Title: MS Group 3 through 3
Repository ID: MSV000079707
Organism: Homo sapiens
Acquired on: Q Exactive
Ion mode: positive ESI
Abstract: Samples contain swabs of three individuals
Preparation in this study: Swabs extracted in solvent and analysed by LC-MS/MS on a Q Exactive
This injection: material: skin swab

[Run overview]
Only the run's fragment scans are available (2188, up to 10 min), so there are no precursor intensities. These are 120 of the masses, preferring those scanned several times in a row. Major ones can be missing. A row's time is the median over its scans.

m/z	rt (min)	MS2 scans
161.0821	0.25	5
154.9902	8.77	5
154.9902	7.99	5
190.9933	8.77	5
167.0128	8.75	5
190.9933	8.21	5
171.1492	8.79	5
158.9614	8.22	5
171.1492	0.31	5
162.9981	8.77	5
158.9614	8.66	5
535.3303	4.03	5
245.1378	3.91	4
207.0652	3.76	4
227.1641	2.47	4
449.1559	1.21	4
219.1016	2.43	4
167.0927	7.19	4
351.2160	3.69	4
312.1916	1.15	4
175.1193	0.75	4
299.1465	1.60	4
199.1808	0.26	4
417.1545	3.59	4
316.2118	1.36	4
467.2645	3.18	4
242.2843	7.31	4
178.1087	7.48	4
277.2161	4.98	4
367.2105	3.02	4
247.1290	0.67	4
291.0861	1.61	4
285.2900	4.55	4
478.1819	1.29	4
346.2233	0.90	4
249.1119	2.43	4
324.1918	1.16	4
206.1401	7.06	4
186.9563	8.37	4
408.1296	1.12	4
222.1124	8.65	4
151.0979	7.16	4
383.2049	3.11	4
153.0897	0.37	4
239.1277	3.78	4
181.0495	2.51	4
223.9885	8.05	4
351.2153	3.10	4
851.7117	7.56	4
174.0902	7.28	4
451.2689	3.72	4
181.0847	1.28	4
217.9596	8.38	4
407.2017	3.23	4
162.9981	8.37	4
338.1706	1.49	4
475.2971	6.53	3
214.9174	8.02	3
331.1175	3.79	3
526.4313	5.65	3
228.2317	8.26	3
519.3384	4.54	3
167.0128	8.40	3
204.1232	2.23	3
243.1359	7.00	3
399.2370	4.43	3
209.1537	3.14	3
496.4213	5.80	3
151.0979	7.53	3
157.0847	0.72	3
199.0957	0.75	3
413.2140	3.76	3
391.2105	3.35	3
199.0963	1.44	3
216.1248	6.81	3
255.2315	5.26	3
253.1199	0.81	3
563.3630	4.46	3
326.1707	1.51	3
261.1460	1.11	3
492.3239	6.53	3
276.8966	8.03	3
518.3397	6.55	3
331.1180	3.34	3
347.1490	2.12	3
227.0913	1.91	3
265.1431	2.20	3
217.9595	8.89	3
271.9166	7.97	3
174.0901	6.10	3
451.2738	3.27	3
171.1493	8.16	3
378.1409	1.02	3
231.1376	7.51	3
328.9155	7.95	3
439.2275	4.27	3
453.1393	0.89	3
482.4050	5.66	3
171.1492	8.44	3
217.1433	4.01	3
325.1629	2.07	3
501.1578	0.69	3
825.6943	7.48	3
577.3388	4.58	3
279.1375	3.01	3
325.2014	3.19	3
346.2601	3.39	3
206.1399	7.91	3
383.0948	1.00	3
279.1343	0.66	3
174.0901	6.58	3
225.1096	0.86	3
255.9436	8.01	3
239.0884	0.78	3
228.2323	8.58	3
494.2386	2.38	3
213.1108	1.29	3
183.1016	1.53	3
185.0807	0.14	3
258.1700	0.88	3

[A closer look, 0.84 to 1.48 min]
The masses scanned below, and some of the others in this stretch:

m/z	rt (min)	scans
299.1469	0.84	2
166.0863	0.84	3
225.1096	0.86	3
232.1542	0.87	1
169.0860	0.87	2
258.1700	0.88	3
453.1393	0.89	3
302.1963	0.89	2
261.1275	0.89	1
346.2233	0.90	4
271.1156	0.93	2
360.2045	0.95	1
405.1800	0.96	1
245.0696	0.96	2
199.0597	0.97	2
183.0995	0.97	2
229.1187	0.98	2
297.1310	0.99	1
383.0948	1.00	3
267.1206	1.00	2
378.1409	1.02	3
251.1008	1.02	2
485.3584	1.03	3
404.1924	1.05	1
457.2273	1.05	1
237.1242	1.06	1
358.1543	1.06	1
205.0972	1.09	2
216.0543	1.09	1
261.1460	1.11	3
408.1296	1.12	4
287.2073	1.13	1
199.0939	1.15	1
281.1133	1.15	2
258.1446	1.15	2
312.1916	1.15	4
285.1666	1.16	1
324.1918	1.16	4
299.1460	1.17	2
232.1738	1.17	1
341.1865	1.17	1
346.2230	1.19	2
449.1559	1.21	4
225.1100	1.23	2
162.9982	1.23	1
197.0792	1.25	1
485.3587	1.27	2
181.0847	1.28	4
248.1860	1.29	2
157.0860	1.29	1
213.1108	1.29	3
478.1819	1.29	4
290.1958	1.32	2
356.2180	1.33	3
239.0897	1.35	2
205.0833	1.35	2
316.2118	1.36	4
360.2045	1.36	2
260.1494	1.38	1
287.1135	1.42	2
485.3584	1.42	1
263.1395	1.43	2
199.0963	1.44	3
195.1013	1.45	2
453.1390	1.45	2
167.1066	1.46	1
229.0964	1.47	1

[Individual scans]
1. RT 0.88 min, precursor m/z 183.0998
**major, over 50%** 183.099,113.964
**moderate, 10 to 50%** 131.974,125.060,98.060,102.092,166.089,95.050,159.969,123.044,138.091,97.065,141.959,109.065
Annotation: Small ions: 138.091 C8H12NO+, 125.060 C7H9O2+, 123.044 C7H7O2+, 109.065 C7H9O+, 102.092 C5H12NO+.

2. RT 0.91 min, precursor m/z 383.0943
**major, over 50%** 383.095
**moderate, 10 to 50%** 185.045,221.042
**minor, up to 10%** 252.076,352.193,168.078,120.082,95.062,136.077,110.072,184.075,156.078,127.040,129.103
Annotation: Mass differences fit C6H10O5 to 221.042.

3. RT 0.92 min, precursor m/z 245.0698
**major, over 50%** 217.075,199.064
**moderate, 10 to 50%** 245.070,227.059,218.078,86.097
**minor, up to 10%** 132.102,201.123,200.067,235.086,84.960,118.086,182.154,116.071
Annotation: Reads as metal adduct ion.

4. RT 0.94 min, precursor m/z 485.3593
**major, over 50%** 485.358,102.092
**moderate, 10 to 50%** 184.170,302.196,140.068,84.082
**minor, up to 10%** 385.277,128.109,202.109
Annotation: Tentatively CC1(C)CC(OC(=O)CCC(=O)OC2CC(C)(C)N(CCO)C(C)(C)C2)CC(C)(C)N1CCO (C26H48N2O6, [M+H]+). A better scan would help confirm this.
Structure candidates for C26H48N2O6 [M+H]+, most likely first:
- CC1(C)CC(OC(=O)CCC(=O)OC2CC(C)(C)N(CCO)C(C)(C)C2)CC(C)(C)N1CCO 57%
- CCON1C(C)(C)CC(OC(=O)CCC(=O)OC2CC(C)(C)N(OCC)C(C)(C)C2)CC1(C)C 3%
- none of these 40%
Assigned peaks:
- 102.092: C5H12NO+
- 184.170: C11H22NO+
- 302.196: C15H28NO5+ (C11H21NO lost)
- 485.358: precursor

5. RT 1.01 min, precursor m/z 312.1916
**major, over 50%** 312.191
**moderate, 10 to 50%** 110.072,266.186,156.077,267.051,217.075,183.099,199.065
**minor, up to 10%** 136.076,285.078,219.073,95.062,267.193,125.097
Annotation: Likely formula C15H25N3O4 ([M+H]+, ion C15H26N3O4+).
Assigned peaks:
- 110.072: C5H8N3+
- 136.076: C8H10NO+ (C7H16N2O3 lost)
- 156.077: C6H10N3O2+ (C9H16O2 lost)
- 266.186: C14H24N3O2+ (CH2O2 lost)
- 267.193: C14H25N3O2+•
- 312.191: precursor

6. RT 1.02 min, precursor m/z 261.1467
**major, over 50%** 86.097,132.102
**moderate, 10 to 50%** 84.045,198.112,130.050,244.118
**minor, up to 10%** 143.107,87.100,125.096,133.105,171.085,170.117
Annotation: [M+H]+ of C11H20N2O5; a weak lead is gamma-Glutamylleucine, CC(C)CC(NC(=O)CCC(N)C(=O)O)C(=O)O or something close to it.
Structure candidates for C11H20N2O5 [M+H]+, most likely first:
- gamma-Glutamylleucine, CC(C)CC(NC(=O)CCC(N)C(=O)O)C(=O)O 37%
- gamma-Glu-Ile, CCC(C)C(NC(=O)CCC(N)C(=O)O)C(=O)O 11%
- 2-[[(4S)-4-amino-4-carboxybutanoyl]amino]hexanoic acid, CCCCC(NC(=O)CCC(N)C(=O)O)C(=O)O 3%
- none of these 49%
Assigned peaks:
- 84.045: C4H6NO+ (C7H15NO4 lost)
- 86.097: C5H12N+ (C6H9NO5 lost)
- 130.050: C5H8NO3+ (C6H13NO2 lost)
- 132.102: C6H14NO2+ (C5H7NO3 lost)
- 143.107: C8H15O2+ (C3H6N2O3 lost)
- 170.117: C9H16NO2+ (C2H5NO3 lost)
- 198.112: C10H16NO3+ (CH5NO2 lost)
- 244.118: C11H18NO5+ (NH3 lost)

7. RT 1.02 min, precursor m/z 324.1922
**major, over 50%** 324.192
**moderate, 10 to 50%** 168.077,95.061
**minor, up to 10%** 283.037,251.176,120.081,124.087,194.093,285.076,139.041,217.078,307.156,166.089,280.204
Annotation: Tentative composition C16H26N3O4+. The call may need more than this one scan.
Assigned peaks:
- 95.061: C5H7N2+
- 120.081: C8H10N+
- 124.087: C6H10N3+
- 168.077: C7H10N3O2+ (C9H16O2 lost)
- 194.093: C9H12N3O2+ (C7H14O2 lost)
- 251.176: C14H23N2O2+ (C2H3NO2 lost)
- 324.192: precursor

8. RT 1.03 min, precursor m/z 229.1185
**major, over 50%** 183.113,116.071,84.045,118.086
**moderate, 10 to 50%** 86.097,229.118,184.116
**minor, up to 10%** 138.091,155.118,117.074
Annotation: C10H16N2O4, [M+H]+: Pyroglutamylvaline or an isomer (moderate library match). CC(C)C(NC(=O)C1CCC(=O)N1)C(=O)O.
Assigned peaks:
- 84.045: C4H6NO+ (C6H11NO3 lost)
- 86.097: C5H12N+ (C5H5NO4 lost)
- 116.071: C5H10NO2+ (C5H7NO2 lost)
- 118.086: C5H12NO2+ (C5H5NO2 lost)
- 138.091: C8H12NO+ (C2H5NO3 lost)
- 155.118: C8H15N2O+ (C2H2O3 lost)
- 183.113: C9H15N2O2+ (CH2O2 lost)
- 229.118: precursor

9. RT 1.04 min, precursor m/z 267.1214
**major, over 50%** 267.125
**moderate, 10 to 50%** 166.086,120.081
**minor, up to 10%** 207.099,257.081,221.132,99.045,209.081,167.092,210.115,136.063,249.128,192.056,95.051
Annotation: Mass differences fit C2H4O2 to 207.099. Small ions: 120.081 C8H10N+.

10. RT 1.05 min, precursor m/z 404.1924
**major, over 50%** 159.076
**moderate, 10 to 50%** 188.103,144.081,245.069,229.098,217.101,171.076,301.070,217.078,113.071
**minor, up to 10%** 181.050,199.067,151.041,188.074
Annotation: Tentative composition C19H26N5O5+.
Assigned peaks:
- 113.071: C5H9N2O+
- 144.081: C10H10N+
- 159.076: C6H11N2O3+
- 171.076: C7H11N2O3+
- 181.050: C9H9O4+
- 188.103: C7H14N3O3+
- 229.098: C13H13N2O2+ (C6H13N3O3 lost)
- 245.069: C13H11NO4+•
- 301.070: C14H11N3O5+•

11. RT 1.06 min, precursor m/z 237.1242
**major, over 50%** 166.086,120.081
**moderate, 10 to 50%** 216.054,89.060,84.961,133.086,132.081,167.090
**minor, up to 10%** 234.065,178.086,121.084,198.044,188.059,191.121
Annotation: [M+H]+ of C12H16N2O3; a weak lead is Ala-phe, CC(N)C(=O)NC(Cc1ccccc1)C(=O)O or something close to it. A better scan would help confirm this.
Structure candidates for C12H16N2O3 [M+H]+, most likely first:
- Ala-phe, CC(N)C(=O)NC(Cc1ccccc1)C(=O)O 23%
- beta-Ala-Phe, NCCC(=O)NC(Cc1ccccc1)C(=O)O 17%
- none of these 60%
Assigned peaks:
- 120.081: C8H10N+ (C4H7NO3 lost)
- 132.081: C9H10N+ (C3H7NO3 lost)
- 166.086: C9H12NO2+ (C3H5NO lost)
- 178.086: C10H12NO2+ (C2H5NO lost)

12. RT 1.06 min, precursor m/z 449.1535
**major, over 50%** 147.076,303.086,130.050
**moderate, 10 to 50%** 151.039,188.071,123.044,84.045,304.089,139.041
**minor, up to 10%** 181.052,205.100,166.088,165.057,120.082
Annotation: Likely formula C21H24N2O9 ([M+H]+, ion C21H25N2O9+).
Structure candidates for C21H24N2O9 [M+H]+, most likely first:
- NC(=O)CCC(NCc1c(O)cc(O)c2c1OC(c1ccc(O)c(O)c1)C(O)C2)C(=O)O (in silico) 15%
- none of these 85%
Assigned peaks:
- 84.045: C4H6NO+
- 123.044: C7H7O2+
- 130.050: C5H8NO3+
- 147.076: C5H11N2O3+
- 151.039: C8H7O3+
- 188.071: C11H10NO2+
- 205.100: C16H13+
- 303.086: C16H15O6+ (C5H10N2O3 lost)

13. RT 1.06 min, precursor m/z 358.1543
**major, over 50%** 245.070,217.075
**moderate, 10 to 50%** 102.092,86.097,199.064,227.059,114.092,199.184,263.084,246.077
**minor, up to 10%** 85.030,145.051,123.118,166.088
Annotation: Small ions: 114.092 C6H12NO+, 102.092 C5H12NO+, 86.097 C5H12N+.

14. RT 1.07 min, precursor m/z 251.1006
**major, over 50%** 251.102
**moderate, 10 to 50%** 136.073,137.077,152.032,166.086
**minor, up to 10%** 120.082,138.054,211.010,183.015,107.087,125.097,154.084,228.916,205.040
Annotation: Appears at about the same time as scan 8, and the two masses fit one molecule, C10H16N2O4, as [M+H]+ there and [M+Na]+ here. Without that clue: Unknown.

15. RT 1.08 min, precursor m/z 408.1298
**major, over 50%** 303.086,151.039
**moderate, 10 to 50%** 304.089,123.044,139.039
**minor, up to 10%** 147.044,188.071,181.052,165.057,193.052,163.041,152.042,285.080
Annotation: Small ions: 139.039 C7H7O3+, 123.044 C7H7O2+.

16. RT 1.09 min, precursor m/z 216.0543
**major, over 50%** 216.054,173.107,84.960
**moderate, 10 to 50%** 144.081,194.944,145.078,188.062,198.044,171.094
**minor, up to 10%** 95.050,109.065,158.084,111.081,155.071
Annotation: Mass differences fit H2O to 198.044. Small ions: 155.071 C8H11O3+, 111.081 C7H11O+, 109.065 C7H9O+, 95.050 C6H7O+.

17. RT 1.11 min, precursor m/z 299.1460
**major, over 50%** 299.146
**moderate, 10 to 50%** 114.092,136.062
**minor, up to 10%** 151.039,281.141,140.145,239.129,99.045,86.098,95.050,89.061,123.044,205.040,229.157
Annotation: Small ions: 136.062 C5H6N5+.

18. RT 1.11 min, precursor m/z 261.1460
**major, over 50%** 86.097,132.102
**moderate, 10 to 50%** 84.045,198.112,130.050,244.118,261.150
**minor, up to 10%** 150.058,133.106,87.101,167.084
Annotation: [M+H]+ of C11H20N2O5; a weak lead is gamma-Glutamylleucine, CC(C)CC(NC(=O)CCC(N)C(=O)O)C(=O)O or something close to it.
Structure candidates for C11H20N2O5 [M+H]+, most likely first:
- gamma-Glutamylleucine, CC(C)CC(NC(=O)CCC(N)C(=O)O)C(=O)O 38%
- gamma-Glu-Ile, CCC(C)C(NC(=O)CCC(N)C(=O)O)C(=O)O 11%
- 2-[[(4S)-4-amino-4-carboxybutanoyl]amino]hexanoic acid, CCCCC(NC(=O)CCC(N)C(=O)O)C(=O)O 3%
- none of these 48%
Assigned peaks:
- 84.045: C4H6NO+ (C7H15NO4 lost)
- 86.097: C5H12N+ (C6H9NO5 lost)
- 130.050: C5H8NO3+ (C6H13NO2 lost)
- 132.102: C6H14NO2+ (C5H7NO3 lost)
- 198.112: C10H16NO3+ (CH5NO2 lost)
- 244.118: C11H18NO5+ (NH3 lost)

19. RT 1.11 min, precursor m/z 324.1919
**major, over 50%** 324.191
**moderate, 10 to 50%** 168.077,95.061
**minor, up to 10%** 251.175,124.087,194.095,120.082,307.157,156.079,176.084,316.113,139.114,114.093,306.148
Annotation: Tentative composition C16H26N3O4+.
Structure candidates for C16H25N3O4 [M+H]+, most likely first:
- CC(C)(C)OC(=O)N1CCc2c(ncn2C(=O)OC(C)(C)C)C1 15%
- CC(C)(C)OC(=O)N1CCCc2ncn(C(=O)OC(C)(C)C)c21 9%
- CC(C)(C)OC(=O)N1CCc2ncn(C(=O)OC(C)(C)C)c2C1 4%
- none of these 72%
Assigned peaks:
- 95.061: C5H7N2+
- 124.087: C6H10N3+
- 168.077: C7H10N3O2+ (C9H16O2 lost)
- 251.175: C14H23N2O2+ (C2H3NO2 lost)
- 324.191: precursor

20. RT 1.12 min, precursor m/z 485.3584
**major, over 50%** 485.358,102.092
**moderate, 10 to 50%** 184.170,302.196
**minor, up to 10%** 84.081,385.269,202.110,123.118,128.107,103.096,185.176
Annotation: Likely formula C26H48N2O6 ([M+H]+, ion C26H49N2O6+). Class: Piperidines.
Structure candidates for C26H48N2O6 [M+H]+, most likely first:
- CC1(C)CC(OC(=O)CCC(=O)OC2CC(C)(C)N(CCO)C(C)(C)C2)CC(C)(C)N1CCO 49%
- CCON1C(C)(C)CC(OC(=O)CCC(=O)OC2CC(C)(C)N(OCC)C(C)(C)C2)CC1(C)C 5%
- none of these 46%
Assigned peaks:
- 84.081: C5H10N+
- 102.092: C5H12NO+
- 128.107: C7H14NO+
- 184.170: C11H22NO+
- 302.196: C15H28NO5+ (C11H21NO lost)
- 385.269: C20H37N2O5+ (C6H12O lost)
- 485.358: precursor

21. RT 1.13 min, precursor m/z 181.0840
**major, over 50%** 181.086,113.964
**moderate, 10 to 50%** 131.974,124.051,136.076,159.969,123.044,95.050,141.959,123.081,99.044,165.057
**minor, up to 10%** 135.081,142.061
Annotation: Small ions: 142.061 C5H8N3O2+, 136.076 C8H10NO+, 124.051 C5H6N3O+, 123.044 C7H7O2+, 99.044 C5H7O2+.

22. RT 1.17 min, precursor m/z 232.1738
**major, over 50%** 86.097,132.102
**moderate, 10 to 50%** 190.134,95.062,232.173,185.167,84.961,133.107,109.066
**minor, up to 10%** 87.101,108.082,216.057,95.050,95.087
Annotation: Likely H-Ile-Val-OH, CCC(C)C(N)C(=O)NC(C(=O)O)C(C)C or a close isomer (C11H22N2O3, [M+H]+). What was isolated is the M+1 isotope of that ion.

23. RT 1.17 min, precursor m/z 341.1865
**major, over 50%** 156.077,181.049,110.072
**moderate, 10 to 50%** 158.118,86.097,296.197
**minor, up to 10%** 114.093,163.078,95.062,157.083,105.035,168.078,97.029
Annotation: Small ions: 158.118 C8H16NO2+, 86.097 C5H12N+.

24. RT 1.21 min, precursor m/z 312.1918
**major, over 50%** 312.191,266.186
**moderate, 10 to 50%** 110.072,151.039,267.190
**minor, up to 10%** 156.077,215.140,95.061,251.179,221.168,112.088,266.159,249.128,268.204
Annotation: Likely formula C15H25N3O4 ([M+H]+, ion C15H26N3O4+).
Structure candidates for C15H25N3O4 [M+H]+, most likely first:
- CCCCCC1OC(O)CC1n1cnc(CC(N)C(=O)O)c1 9%
- O=C(CCCCCCCCO)NC(Cc1cnc[nH]1)C(=O)O (in silico) 6%
- none of these 85%
Assigned peaks:
- 95.061: C5H7N2+
- 110.072: C5H8N3+
- 151.039: C8H7O3+ (C7H19N3O lost)
- 156.077: C6H10N3O2+ (C9H16O2 lost)
- 215.140: C10H19N2O3+ (C5H7NO lost)
- 266.186: C14H24N3O2+ (CH2O2 lost)
- 312.191: precursor

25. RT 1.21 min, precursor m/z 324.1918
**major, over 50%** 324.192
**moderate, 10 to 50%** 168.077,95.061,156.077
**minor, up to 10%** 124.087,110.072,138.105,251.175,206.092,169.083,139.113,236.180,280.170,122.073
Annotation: Tentative composition C16H26N3O4+.
Assigned peaks:
- 95.061: C5H7N2+
- 110.072: C5H8N3+
- 124.087: C6H10N3+
- 156.077: C6H10N3O2+ (C10H16O2 lost)
- 168.077: C7H10N3O2+ (C9H16O2 lost)
- 206.092: C10H12N3O2+ (C6H14O2 lost)
- 251.175: C14H23N2O2+ (C2H3NO2 lost)
- 324.192: precursor

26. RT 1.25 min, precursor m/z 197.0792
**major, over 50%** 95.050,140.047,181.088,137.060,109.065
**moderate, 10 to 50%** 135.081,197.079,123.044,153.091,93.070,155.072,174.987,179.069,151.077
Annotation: Tentative composition C8H14NaO4+. The call may need more than this one scan.

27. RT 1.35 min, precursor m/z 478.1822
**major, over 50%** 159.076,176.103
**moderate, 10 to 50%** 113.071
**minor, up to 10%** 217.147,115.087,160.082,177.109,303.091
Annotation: Small ions: 159.076 C6H11N2O3+, 115.087 C5H11N2O+, 113.071 C5H9N2O+.

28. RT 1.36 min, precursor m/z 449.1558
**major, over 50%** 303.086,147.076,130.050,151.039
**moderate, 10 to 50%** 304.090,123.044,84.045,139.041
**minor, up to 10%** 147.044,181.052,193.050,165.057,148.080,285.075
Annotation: Likely formula C21H24N2O9 ([M+H]+, ion C21H25N2O9+).
Structure candidates for C21H24N2O9 [M+H]+, most likely first:
- NC(=O)CCC(NCc1c(O)cc(O)c2c1OC(c1ccc(O)c(O)c1)C(O)C2)C(=O)O (in silico) 15%
- none of these 85%
Assigned peaks:
- 84.045: C4H6NO+
- 123.044: C7H7O2+
- 130.050: C5H8NO3+
- 147.044: C9H7O2+
- 147.076: C5H11N2O3+
- 151.039: C8H7O3+
- 193.050: C10H9O4+
- 285.075: C16H13O5+ (C5H12N2O4 lost)
- 303.086: C16H15O6+ (C5H10N2O3 lost)

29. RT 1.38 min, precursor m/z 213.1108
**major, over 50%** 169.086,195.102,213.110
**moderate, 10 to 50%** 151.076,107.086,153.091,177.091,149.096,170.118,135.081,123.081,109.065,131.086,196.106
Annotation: Tentative composition C9H18NaO4+. The call may need more than this one scan.

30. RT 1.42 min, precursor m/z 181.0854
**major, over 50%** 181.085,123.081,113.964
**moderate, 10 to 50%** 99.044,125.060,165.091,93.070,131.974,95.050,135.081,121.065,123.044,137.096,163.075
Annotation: Mass differences fit H2O to 163.075, CO2 to 137.096, C2H4O2 to 121.065. Small ions: 137.096 C9H13O+, 125.060 C7H9O2+, 123.044 C7H7O2+, 121.065 C8H9O+, 99.044 C5H7O2+, 95.050 C6H7O+, 93.070 C7H9+.

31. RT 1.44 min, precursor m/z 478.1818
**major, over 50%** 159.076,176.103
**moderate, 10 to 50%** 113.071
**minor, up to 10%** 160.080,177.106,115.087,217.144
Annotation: Small ions: 159.076 C6H11N2O3+, 115.087 C5H11N2O+, 113.071 C5H9N2O+.

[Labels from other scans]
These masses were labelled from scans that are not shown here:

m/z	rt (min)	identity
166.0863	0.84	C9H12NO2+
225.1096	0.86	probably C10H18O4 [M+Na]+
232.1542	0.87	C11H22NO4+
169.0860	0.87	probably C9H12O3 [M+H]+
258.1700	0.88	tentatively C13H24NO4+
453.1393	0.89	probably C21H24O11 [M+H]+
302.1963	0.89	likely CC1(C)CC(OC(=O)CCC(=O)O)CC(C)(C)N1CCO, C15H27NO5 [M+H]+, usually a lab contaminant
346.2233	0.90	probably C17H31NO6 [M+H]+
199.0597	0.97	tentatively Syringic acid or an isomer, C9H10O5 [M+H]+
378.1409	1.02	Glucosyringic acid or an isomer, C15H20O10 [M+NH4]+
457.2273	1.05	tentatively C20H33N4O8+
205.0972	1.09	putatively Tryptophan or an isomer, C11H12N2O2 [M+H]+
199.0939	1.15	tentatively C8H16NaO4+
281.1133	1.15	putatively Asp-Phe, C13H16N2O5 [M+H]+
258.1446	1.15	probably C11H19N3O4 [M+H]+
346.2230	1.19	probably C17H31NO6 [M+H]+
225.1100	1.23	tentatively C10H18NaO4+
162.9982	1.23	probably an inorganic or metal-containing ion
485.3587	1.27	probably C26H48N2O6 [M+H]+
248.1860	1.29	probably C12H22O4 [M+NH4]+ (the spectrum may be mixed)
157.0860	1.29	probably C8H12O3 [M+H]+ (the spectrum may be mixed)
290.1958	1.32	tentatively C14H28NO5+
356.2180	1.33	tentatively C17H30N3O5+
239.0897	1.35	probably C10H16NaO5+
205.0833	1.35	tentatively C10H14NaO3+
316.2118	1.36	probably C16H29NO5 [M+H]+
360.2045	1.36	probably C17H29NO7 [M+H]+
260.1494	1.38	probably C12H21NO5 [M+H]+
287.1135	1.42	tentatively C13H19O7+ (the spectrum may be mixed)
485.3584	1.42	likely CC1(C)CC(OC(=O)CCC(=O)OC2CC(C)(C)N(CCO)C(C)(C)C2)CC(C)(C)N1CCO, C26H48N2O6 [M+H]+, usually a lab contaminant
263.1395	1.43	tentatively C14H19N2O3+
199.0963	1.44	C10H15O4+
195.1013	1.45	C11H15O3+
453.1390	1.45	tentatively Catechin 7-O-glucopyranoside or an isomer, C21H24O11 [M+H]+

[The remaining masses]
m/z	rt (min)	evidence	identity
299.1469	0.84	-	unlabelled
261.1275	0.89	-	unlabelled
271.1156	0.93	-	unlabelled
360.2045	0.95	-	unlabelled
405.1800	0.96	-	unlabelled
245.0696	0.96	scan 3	probably a metal adduct ion
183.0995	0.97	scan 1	unlabelled
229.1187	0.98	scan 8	tentatively Pyroglutamylvaline or an isomer, C10H16N2O4 [M+H]+
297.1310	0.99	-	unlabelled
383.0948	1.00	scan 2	unlabelled
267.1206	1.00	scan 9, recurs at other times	unlabelled (perhaps background, or a peak's tail)
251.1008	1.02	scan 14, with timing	probably [M+Na]+ of the molecule that gives 229.1187 (tentatively Pyroglutamylvaline or an isomer)
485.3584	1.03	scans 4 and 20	tentatively CC1(C)CC(OC(=O)CCC(=O)OC2CC(C)(C)N(CCO)C(C)(C)C2)CC(C)(C)N1CCO, C26H48N2O6 [M+H]+, usually a lab contaminant
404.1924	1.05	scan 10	tentatively C19H26N5O5+
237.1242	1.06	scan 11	tentatively Ala-phe or an isomer, C12H16N2O3 [M+H]+
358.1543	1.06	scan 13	unlabelled
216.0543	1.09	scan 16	unlabelled
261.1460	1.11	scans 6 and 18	tentatively gamma-Glutamylleucine or an isomer, C11H20N2O5 [M+H]+
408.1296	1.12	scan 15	unlabelled
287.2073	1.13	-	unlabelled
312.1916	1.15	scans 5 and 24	probably C15H25N3O4 [M+H]+
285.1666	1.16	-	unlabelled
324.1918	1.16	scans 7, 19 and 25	tentatively C16H26N3O4+
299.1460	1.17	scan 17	unlabelled
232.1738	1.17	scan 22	perhaps an isotope peak of C11H23N2O3+
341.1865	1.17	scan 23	unlabelled
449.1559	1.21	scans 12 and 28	probably C21H24N2O9 [M+H]+
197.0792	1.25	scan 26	tentatively C8H14NaO4+
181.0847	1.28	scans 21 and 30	unlabelled
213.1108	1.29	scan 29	tentatively C9H18NaO4+
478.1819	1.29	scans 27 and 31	unlabelled
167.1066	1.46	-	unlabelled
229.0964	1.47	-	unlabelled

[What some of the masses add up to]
- At 0.98 min, 2 masses probably come from one molecule, tentatively Pyroglutamylvaline or an isomer (C10H16N2O4): 229.1187 [M+H]+ and 251.1008 [M+Na]+.